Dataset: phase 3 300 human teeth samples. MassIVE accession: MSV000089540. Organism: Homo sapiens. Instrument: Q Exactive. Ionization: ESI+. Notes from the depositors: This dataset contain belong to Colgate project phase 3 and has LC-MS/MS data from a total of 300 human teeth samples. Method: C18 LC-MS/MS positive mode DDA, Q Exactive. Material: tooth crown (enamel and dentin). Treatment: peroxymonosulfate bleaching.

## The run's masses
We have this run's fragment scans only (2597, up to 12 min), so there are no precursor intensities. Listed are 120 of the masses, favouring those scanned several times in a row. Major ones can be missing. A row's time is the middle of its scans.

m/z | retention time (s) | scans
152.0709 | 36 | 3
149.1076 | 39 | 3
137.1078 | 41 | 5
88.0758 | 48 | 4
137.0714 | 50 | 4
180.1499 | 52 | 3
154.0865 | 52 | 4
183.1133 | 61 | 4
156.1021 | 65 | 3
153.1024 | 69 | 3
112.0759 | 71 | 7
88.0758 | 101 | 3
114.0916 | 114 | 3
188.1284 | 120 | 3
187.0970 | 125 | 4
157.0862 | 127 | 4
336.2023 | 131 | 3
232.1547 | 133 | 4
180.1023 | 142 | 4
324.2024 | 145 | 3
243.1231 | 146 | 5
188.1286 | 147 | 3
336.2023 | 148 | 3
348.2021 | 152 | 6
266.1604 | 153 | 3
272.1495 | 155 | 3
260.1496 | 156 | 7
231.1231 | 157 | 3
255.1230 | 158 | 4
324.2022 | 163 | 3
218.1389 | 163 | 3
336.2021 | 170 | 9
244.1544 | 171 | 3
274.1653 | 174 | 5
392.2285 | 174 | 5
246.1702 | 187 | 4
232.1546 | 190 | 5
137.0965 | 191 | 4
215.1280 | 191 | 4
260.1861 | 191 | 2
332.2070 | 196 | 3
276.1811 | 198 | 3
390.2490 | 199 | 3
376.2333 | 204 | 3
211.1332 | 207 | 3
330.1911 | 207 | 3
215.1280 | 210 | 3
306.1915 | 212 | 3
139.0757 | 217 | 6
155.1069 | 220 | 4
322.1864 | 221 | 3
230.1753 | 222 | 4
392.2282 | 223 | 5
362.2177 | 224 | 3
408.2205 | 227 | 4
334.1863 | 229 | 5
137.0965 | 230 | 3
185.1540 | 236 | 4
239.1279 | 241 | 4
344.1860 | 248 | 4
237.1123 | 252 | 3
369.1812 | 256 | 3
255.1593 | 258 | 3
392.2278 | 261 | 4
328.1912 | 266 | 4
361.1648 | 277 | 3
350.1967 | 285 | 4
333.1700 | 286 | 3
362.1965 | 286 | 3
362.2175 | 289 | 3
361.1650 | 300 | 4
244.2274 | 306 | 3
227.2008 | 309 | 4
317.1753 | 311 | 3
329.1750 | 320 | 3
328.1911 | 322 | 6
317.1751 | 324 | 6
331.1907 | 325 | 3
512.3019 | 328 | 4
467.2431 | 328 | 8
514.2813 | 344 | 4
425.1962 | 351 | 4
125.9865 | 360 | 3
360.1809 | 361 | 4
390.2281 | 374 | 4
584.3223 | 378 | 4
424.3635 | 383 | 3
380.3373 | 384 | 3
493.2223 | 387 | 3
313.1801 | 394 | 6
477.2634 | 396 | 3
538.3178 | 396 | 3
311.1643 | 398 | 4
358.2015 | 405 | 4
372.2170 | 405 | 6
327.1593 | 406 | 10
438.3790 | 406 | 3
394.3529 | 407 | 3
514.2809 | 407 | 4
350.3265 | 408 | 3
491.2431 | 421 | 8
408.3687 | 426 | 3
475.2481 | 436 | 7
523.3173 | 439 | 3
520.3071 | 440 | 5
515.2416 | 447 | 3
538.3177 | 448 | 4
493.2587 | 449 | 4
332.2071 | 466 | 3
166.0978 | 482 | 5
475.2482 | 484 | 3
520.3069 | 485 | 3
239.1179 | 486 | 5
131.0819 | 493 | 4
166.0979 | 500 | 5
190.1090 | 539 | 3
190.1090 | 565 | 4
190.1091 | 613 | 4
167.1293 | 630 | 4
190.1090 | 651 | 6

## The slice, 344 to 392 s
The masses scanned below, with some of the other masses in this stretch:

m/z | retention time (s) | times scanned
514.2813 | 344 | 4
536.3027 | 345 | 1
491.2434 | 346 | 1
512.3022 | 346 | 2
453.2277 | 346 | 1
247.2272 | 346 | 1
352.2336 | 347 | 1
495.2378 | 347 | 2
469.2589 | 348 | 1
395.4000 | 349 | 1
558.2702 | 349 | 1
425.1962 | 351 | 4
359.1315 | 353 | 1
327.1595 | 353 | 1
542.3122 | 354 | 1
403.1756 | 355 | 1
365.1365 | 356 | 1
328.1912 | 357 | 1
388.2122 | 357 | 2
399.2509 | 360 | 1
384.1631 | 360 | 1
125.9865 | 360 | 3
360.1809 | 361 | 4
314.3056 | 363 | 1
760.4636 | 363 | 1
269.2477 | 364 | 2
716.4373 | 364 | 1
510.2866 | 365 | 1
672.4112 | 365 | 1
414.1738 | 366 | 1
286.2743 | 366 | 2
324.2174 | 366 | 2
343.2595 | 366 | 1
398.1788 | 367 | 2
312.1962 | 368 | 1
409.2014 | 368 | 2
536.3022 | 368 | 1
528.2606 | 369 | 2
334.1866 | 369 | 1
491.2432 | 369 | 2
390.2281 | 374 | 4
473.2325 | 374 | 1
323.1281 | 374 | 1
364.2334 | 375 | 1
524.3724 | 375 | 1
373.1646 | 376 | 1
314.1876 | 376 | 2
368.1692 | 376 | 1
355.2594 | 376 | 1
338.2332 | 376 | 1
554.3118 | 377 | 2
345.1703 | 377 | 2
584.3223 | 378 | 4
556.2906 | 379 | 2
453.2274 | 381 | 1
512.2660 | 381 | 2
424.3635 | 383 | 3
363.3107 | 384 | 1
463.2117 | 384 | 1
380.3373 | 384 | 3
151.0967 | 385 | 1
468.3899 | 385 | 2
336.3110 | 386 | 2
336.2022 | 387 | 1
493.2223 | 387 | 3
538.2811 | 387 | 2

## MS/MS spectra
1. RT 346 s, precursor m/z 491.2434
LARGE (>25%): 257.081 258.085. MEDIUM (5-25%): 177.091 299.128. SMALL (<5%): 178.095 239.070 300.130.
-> C30H35O6+; most likely C30H34O6 as [M+H]+. No structure assigned. Estimated probability 0.75.
Peaks:
177.091 C11H13O2+
257.081 C15H13O4+
299.128 C18H19O4+ loss of C12H16O2

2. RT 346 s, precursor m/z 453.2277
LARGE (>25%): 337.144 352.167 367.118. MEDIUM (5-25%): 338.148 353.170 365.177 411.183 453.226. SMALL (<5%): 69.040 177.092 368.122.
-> C27H33O6+; most likely C27H32O6 as [M+H]+. No structure assigned. Estimated probability 0.89.
Peaks:
337.144 C21H21O4+ loss of C6H12O2
352.167 C22H24O4+•
367.118 C21H19O6+ loss of C6H14
453.226 C27H33O6+ precursor

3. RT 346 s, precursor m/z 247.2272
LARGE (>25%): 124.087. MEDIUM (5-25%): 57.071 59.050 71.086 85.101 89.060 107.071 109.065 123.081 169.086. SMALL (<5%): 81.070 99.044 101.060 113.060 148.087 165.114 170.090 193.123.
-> The ion is C14H31O3+.

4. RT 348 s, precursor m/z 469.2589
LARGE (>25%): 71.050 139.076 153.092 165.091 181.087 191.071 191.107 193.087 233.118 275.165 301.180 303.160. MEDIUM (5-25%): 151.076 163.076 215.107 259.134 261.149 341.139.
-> C28H37O6+; most likely C28H36O6 as [M+H]+. No structure assigned. A better scan would help confirm this. Estimated probability 0.76.
Peaks:
71.050 C4H7O+
139.076 C8H11O2+
151.076 C9H11O2+
153.092 C9H13O2+
163.076 C10H11O2+
165.091 C10H13O2+
181.087 C10H13O3+
191.071 C11H11O3+
191.107 C12H15O2+
193.087 C11H13O3+
215.107 C14H15O2+
233.118 C14H17O3+
259.134 C16H19O3+
261.149 C16H21O3+
275.165 C17H23O3+ loss of C11H14O3
301.180 C19H25O3+ loss of C9H12O3
303.160 C18H23O4+ loss of C10H14O2
341.139 C20H21O5+ loss of C8H16O

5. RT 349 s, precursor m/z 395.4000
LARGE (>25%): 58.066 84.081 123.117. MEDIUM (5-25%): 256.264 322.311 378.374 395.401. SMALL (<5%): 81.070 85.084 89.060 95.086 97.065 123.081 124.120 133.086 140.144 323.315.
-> Likely N-(2,2,6,6-tetramethylpiperidin-4-yl)hexadecanamide, CCCCCCCCCCCCCCCC(=O)NC1CC(C)(C)NC(C)(C)C1 or a close isomer (C25H50N2O, [M+H]+). Estimated probability 0.70.
Peaks:
58.066 C3H8N+
84.081 C5H10N+
123.117 C9H15+
256.264 C16H34NO+ loss of C9H17N
322.311 C21H40NO+ loss of C4H11N
378.374 C25H48NO+ loss of NH3
395.401 C25H51N2O+ precursor

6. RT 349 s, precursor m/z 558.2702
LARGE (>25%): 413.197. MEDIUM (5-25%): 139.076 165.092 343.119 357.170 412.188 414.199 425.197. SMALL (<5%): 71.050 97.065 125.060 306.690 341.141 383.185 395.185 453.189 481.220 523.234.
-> Ion formula probably C30H40NO9+. Estimated probability 0.55.
Peaks:
139.076 C8H11O2+
165.092 C10H13O2+
343.119 C19H19O6+
357.170 C21H25O5+
395.185 C24H27O5+ loss of C6H13NO4
413.197 C24H29O6+ loss of C6H11NO3
425.197 C25H29O6+ loss of C5H11NO3
523.234 C30H35O8+ loss of H2O + NH3

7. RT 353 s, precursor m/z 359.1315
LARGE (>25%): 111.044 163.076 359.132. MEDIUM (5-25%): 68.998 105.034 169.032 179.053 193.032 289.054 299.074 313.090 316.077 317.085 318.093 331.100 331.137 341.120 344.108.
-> Ion formula probably C20H23O4S+. Estimated probability 0.64.
Peaks:
68.998 C3HO2+
105.034 C7H5O+
111.044 C6H7O2+
163.076 C10H11O2+ loss of C10H12O2S
169.032 C8H9O2S+ loss of C12H14O2
179.053 C10H11OS+ loss of C10H12O3
193.032 C10H9O2S+ loss of C10H14O2
289.054 C15H13O4S+ loss of C5H10
299.074 C17H15O3S+ loss of C3H8O
313.090 C18H17O3S+ loss of C2H6O
316.077 C17H16O4S+•
317.085 C17H17O4S+ loss of C3H6
318.093 C17H18O4S+•
331.100 C18H19O4S+ loss of C2H4
331.137 C19H23O3S+ loss of CO
341.120 C20H21O3S+ loss of H2O
344.108 C19H20O4S+•
359.132 C20H23O4S+ precursor

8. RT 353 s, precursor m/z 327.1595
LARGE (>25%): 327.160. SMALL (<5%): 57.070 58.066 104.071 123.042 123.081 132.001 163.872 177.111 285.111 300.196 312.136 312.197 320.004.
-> Ion formula probably C20H23O4+.

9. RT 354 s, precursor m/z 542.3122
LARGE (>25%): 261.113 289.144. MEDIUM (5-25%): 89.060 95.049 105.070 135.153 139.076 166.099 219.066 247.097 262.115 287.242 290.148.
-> Fragments with one fitting formula: 105.070 C8H9+, 95.049 C6H7O+, 89.060 C4H9O2+.

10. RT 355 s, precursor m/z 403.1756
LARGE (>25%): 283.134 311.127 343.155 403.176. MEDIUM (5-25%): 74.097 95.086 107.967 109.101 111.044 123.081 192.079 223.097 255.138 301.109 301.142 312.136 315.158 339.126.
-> C22H27O7+; most likely C22H26O7 as [M+H]+. No structure assigned. Estimated probability 0.88.
Peaks:
95.086 C7H11+
109.101 C8H13+
111.044 C6H7O2+
192.079 C11H12O3+•
223.097 C12H15O4+ loss of C10H12O3
255.138 C17H19O2+ loss of C5H8O5
283.134 C18H19O3+ loss of C4H8O4
301.109 C17H17O5+ loss of C5H10O2
311.127 C19H19O4+ loss of C3H8O3
312.136 C19H20O4+•
343.155 C20H23O5+ loss of C2H4O2
403.176 C22H27O7+ precursor

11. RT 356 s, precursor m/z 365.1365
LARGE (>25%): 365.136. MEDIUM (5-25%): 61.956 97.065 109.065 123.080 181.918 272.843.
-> The ion is C20H22NaO5+. A better scan would help confirm this. Estimated probability 0.91.
Peaks:
97.065 C6H9O+
109.065 C7H9O+
365.136 C20H22NaO5+ precursor

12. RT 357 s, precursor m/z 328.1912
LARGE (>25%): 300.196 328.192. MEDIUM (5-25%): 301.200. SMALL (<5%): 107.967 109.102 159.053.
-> The ion is C20H26NO3+. A better scan would help confirm this. Estimated probability 0.97.
Peaks:
300.196 C19H26NO2+ loss of CO
328.192 C20H26NO3+ precursor

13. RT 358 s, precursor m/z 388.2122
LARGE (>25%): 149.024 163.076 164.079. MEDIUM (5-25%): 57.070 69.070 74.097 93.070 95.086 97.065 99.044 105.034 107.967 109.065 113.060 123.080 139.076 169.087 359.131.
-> Ion formula probably C22H30NO5+. Estimated probability 0.75.
Peaks:
57.070 C4H9+
69.070 C5H9+
93.070 C7H9+
95.086 C7H11+
97.065 C6H9O+
99.044 C5H7O2+
105.034 C7H5O+
109.065 C7H9O+
113.060 C6H9O2+
139.076 C8H11O2+
149.024 C8H5O3+
163.076 C10H11O2+
169.087 C9H13O3+

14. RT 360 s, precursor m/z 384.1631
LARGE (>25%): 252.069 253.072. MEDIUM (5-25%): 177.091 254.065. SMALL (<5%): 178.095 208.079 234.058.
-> C22H26NO3S+; most likely C22H25NO3S as [M+H]+. No structure assigned. Estimated probability 0.90.
Peaks:
177.091 C11H13O2+
252.069 C12H14NO3S+ loss of C10H12
254.065 C15H12NOS+ loss of C7H14O2

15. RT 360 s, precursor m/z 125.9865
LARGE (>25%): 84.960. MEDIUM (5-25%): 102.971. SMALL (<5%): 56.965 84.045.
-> Reads as calcium adduct ion (CaC3H4NO2+). Estimated probability 0.65.

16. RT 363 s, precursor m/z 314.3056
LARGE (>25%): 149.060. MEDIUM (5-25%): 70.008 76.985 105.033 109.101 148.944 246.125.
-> The ion is C19H40NO2+. A better scan would help confirm this.

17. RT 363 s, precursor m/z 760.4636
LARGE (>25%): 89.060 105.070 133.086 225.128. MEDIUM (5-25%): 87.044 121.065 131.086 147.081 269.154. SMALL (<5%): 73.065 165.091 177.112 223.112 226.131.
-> Fragments with one fitting formula: 133.086 C6H13O3+, 131.086 C10H11+, 121.065 C8H9O+, 105.070 C8H9+, 89.060 C4H9O2+, 87.044 C4H7O2+. Often a marker: 133.086 (polyethylene glycol unit), 89.060 (polyethylene glycol unit); isomers are possible.

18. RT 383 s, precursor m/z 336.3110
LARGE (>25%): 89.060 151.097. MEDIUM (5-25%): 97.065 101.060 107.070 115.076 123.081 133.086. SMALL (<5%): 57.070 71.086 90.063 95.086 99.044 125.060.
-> Likely Triethylene Glycol Monododecyl Ether, CCCCCCCCCCCCOCCOCCOCCO or a close isomer (C18H38O4, [M+NH4]+). Estimated probability 0.76.
Peaks:
97.065 C6H9O+
101.060 C5H9O2+
107.070 C4H11O3+
115.076 C6H11O2+
151.097 C6H15O4+ loss of C12H27N

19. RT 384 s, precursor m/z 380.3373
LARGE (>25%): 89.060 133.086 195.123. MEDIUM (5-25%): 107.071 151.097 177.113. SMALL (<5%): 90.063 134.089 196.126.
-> Tentatively 3,6,9,12-Tetraoxatetracosan-1-ol, CCCCCCCCCCCCOCCOCCOCCOCCO or a related isomer (C20H42O5, [M+NH4]+). Estimated probability 0.69.
Peaks:
107.071 C4H11O3+
151.097 C6H15O4+
195.123 C8H19O5+ loss of C12H27N

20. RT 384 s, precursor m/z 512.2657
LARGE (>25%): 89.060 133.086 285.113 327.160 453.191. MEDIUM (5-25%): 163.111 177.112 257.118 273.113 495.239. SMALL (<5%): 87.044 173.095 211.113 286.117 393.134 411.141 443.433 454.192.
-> Ranked ion formulas (unconfirmed): C29H38NO7+, score 0.77. If C29H38NO7+: assigned ions: 495.239 C29H35O7+, 453.191 C26H29O7+, 327.160 C20H23O4+, 285.113 C17H17O4+, 273.113 C16H17O4+, 257.118 C16H17O3+, 163.111 C11H15O+. Losses from the precursor: NH3 to 495.239, C3H9N to 453.191.

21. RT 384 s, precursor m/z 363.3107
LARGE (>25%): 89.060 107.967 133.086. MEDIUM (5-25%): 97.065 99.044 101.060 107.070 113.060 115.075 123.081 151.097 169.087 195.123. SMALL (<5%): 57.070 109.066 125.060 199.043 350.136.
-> Elutes with scan 19, and together they fit one molecule, C20H42O5, as [M+NH4]+ there and [M+H]+ here. Tentatively 3,6,9,12-Tetraoxatetracosan-1-ol, CCCCCCCCCCCCOCCOCCOCCOCCO or a related isomer (C20H42O5, [M+H]+). Estimated probability 0.60.
Peaks:
97.065 C6H9O+
99.044 C5H7O2+
101.060 C5H9O2+
107.070 C4H11O3+
109.066 C7H9O+
113.060 C6H9O2+
115.075 C6H11O2+
151.097 C6H15O4+
195.123 C8H19O5+ loss of C12H24

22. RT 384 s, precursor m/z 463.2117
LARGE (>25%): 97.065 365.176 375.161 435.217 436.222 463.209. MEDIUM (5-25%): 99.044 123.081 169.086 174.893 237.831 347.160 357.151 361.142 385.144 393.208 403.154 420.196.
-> Losses from the precursor: CO to 435.217. Fragments with one fitting formula: 97.065 C6H9O+.

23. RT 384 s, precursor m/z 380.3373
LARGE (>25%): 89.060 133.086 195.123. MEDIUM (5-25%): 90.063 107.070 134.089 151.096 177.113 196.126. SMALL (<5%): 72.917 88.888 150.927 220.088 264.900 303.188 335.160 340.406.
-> Tentatively 3,6,9,12-Tetraoxatetracosan-1-ol, CCCCCCCCCCCCOCCOCCOCCOCCO or a related isomer (C20H42O5, [M+NH4]+). Estimated probability 0.69.
Peaks:
107.070 C4H11O3+
151.096 C6H15O4+
195.123 C8H19O5+ loss of C12H27N

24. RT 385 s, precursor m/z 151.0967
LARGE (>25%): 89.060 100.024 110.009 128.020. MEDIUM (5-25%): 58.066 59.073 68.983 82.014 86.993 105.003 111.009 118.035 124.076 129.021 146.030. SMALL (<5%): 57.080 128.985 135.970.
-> The ion is C6H15O4+. Possibly formed in the source. Much of the strong signal is not assigned to this ion.

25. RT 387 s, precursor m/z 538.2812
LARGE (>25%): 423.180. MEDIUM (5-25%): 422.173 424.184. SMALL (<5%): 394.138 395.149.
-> Ranked ion formulas (unconfirmed): C31H40NO7+, score 0.51; C26H45NNaO7S+, score 0.16.

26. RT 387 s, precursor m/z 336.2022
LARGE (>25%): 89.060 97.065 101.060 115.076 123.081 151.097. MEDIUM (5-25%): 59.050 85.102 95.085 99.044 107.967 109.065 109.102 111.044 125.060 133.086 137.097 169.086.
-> C15H30NO7+; most likely C15H26O7 as [M+NH4]+. No structure assigned. Estimated probability 0.78.
Peaks:
59.050 C3H7O+
85.102 C6H13+
89.060 C4H9O2+
95.085 C7H11+
97.065 C6H9O+
99.044 C5H7O2+
101.060 C5H9O2+
109.065 C7H9O+
109.102 C8H13+
111.044 C6H7O2+
115.076 C6H11O2+
125.060 C7H9O2+
133.086 C6H13O3+
137.097 C9H13O+
151.097 C6H15O4+ loss of C9H15NO3
169.086 C9H13O3+

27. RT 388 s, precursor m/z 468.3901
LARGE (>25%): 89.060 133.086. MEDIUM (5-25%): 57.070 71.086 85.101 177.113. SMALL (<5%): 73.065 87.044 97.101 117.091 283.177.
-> Tentatively Hexaethylene glycol monododecyl ether, CCCCCCCCCCCCOCCOCCOCCOCCOCCOCCO or a related isomer (C24H50O7, [M+NH4]+). Estimated probability 0.56.
Peaks:
57.070 C4H9+
71.086 C5H11+
73.065 C4H9O+
85.101 C6H13+

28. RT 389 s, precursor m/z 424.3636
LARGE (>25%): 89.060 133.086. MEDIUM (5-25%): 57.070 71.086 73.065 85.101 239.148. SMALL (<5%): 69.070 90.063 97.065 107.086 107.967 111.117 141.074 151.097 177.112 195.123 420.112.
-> Tentatively Laureth-5, CCCCCCCCCCCCOCCOCCOCCOCCOCCO or a related isomer (C22H46O6, [M+NH4]+). Estimated probability 0.68.
Peaks:
57.070 C4H9+
71.086 C5H11+
73.065 C4H9O+
85.101 C6H13+

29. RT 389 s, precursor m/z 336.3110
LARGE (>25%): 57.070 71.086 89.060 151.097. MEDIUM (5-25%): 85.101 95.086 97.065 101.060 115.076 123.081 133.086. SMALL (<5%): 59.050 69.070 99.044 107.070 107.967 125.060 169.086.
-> Likely Triethylene Glycol Monododecyl Ether, CCCCCCCCCCCCOCCOCCOCCO or a close isomer (C18H38O4, [M+NH4]+). Estimated probability 0.76. Class: Organooxygen compounds.
Peaks:
57.070 C4H9+
59.050 C3H7O+
71.086 C5H11+
85.101 C6H13+
95.086 C7H11+
97.065 C6H9O+
99.044 C5H7O2+
101.060 C5H9O2+
115.076 C6H11O2+
151.097 C6H15O4+ loss of C12H27N

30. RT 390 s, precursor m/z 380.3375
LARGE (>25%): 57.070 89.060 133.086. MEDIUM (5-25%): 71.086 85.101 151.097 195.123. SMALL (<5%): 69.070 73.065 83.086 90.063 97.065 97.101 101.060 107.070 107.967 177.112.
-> Likely 3,6,9,12-Tetraoxatetracosan-1-ol, CCCCCCCCCCCCOCCOCCOCCOCCO or a close isomer (C20H42O5, [M+NH4]+). Estimated probability 0.81.
Peaks:
57.070 C4H9+
71.086 C5H11+
73.065 C4H9O+
85.101 C6H13+
107.070 C4H11O3+
151.097 C6H15O4+
195.123 C8H19O5+ loss of C12H27N

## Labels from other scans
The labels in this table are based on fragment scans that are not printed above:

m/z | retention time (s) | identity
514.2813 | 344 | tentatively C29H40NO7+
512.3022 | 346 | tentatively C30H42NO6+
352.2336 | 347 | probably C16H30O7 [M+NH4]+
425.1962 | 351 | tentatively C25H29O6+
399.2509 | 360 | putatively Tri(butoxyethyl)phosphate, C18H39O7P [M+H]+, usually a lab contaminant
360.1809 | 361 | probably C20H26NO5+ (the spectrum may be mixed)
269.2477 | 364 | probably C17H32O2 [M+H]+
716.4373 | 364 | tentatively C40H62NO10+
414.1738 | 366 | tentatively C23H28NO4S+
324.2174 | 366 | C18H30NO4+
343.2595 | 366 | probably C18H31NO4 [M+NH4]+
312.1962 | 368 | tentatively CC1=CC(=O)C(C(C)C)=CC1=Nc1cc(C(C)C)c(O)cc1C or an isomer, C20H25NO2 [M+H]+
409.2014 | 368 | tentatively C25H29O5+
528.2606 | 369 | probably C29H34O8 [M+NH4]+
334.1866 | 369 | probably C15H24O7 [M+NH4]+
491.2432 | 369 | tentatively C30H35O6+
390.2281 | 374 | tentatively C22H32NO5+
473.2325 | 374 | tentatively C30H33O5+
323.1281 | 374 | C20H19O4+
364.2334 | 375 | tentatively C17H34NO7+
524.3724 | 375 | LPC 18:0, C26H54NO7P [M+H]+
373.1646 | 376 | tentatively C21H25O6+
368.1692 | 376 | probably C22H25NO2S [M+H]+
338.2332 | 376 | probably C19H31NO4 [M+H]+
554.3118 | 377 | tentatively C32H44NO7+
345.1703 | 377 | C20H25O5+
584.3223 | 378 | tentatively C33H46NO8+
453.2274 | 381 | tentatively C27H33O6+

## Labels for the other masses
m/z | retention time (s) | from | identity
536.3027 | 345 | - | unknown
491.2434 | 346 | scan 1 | probably C30H34O6 [M+H]+
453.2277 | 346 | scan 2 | probably C27H32O6 [M+H]+
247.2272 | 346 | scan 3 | probably C14H31O3+
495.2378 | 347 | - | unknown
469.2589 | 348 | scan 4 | probably C28H36O6 [M+H]+
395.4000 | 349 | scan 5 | likely N-(2,2,6,6-tetramethylpiperidin-4-yl)hexadecanamide or an isomer, C25H50N2O [M+H]+, usually a lab contaminant
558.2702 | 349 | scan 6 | tentatively C30H40NO9+
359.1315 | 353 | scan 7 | tentatively C20H23O4S+
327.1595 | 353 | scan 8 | tentatively C20H23O4+
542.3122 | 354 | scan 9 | unknown
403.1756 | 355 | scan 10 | probably C22H26O7 [M+H]+
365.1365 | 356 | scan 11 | probably C20H22NaO5+
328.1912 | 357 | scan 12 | probably C20H26NO3+
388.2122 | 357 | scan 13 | tentatively C22H30NO5+
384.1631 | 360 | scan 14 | probably C22H25NO3S [M+H]+
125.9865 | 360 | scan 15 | probably a calcium adduct ion
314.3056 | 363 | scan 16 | probably C19H40NO2+
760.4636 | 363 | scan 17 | unknown
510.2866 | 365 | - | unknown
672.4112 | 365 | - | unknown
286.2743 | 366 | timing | probably [M+NH4]+ of the molecule that gives 269.2477 (C17H32O2)
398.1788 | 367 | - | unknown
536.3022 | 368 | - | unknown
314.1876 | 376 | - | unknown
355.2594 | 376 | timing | probably [M+NH4]+ of the molecule that gives 338.2332 (C19H31NO4)
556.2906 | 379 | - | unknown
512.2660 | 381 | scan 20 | unknown
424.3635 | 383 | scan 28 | tentatively Laureth-5 or an isomer, C22H46O6 [M+NH4]+, usually a lab contaminant
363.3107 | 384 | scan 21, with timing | probably [M+H]+ of the molecule that gives 380.3373 (likely 3,6,9,12-Tetraoxatetracosan-1-ol or an isomer), usually a lab contaminant
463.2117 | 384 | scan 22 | unknown
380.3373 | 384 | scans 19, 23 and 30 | likely 3,6,9,12-Tetraoxatetracosan-1-ol or an isomer, C20H42O5 [M+NH4]+, usually a lab contaminant
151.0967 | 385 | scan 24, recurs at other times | probably C6H15O4+ (the spectrum may be mixed) (perhaps background, or a peak's tail)
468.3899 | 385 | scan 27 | tentatively Hexaethylene glycol monododecyl ether or an isomer, C24H50O7 [M+NH4]+, usually a lab contaminant
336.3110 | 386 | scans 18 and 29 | likely Triethylene Glycol Monododecyl Ether or an isomer, C18H38O4 [M+NH4]+, usually a lab contaminant
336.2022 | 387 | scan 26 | probably C15H26O7 [M+NH4]+
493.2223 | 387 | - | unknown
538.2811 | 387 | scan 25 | unknown

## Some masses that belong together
- At 364 s, 2 masses probably come from one molecule, C17H32O2: 269.2477 [M+H]+ and 286.2743 [M+NH4]+.
- At 376 s, 2 masses probably come from one molecule, C19H31NO4: 338.2332 [M+H]+ and 355.2594 [M+NH4]+.
- At 384 s, 2 masses probably come from one molecule, likely 3,6,9,12-Tetraoxatetracosan-1-ol or an isomer (C20H42O5), usually a lab contaminant: 380.3373 [M+NH4]+ and 363.3107 [M+H]+.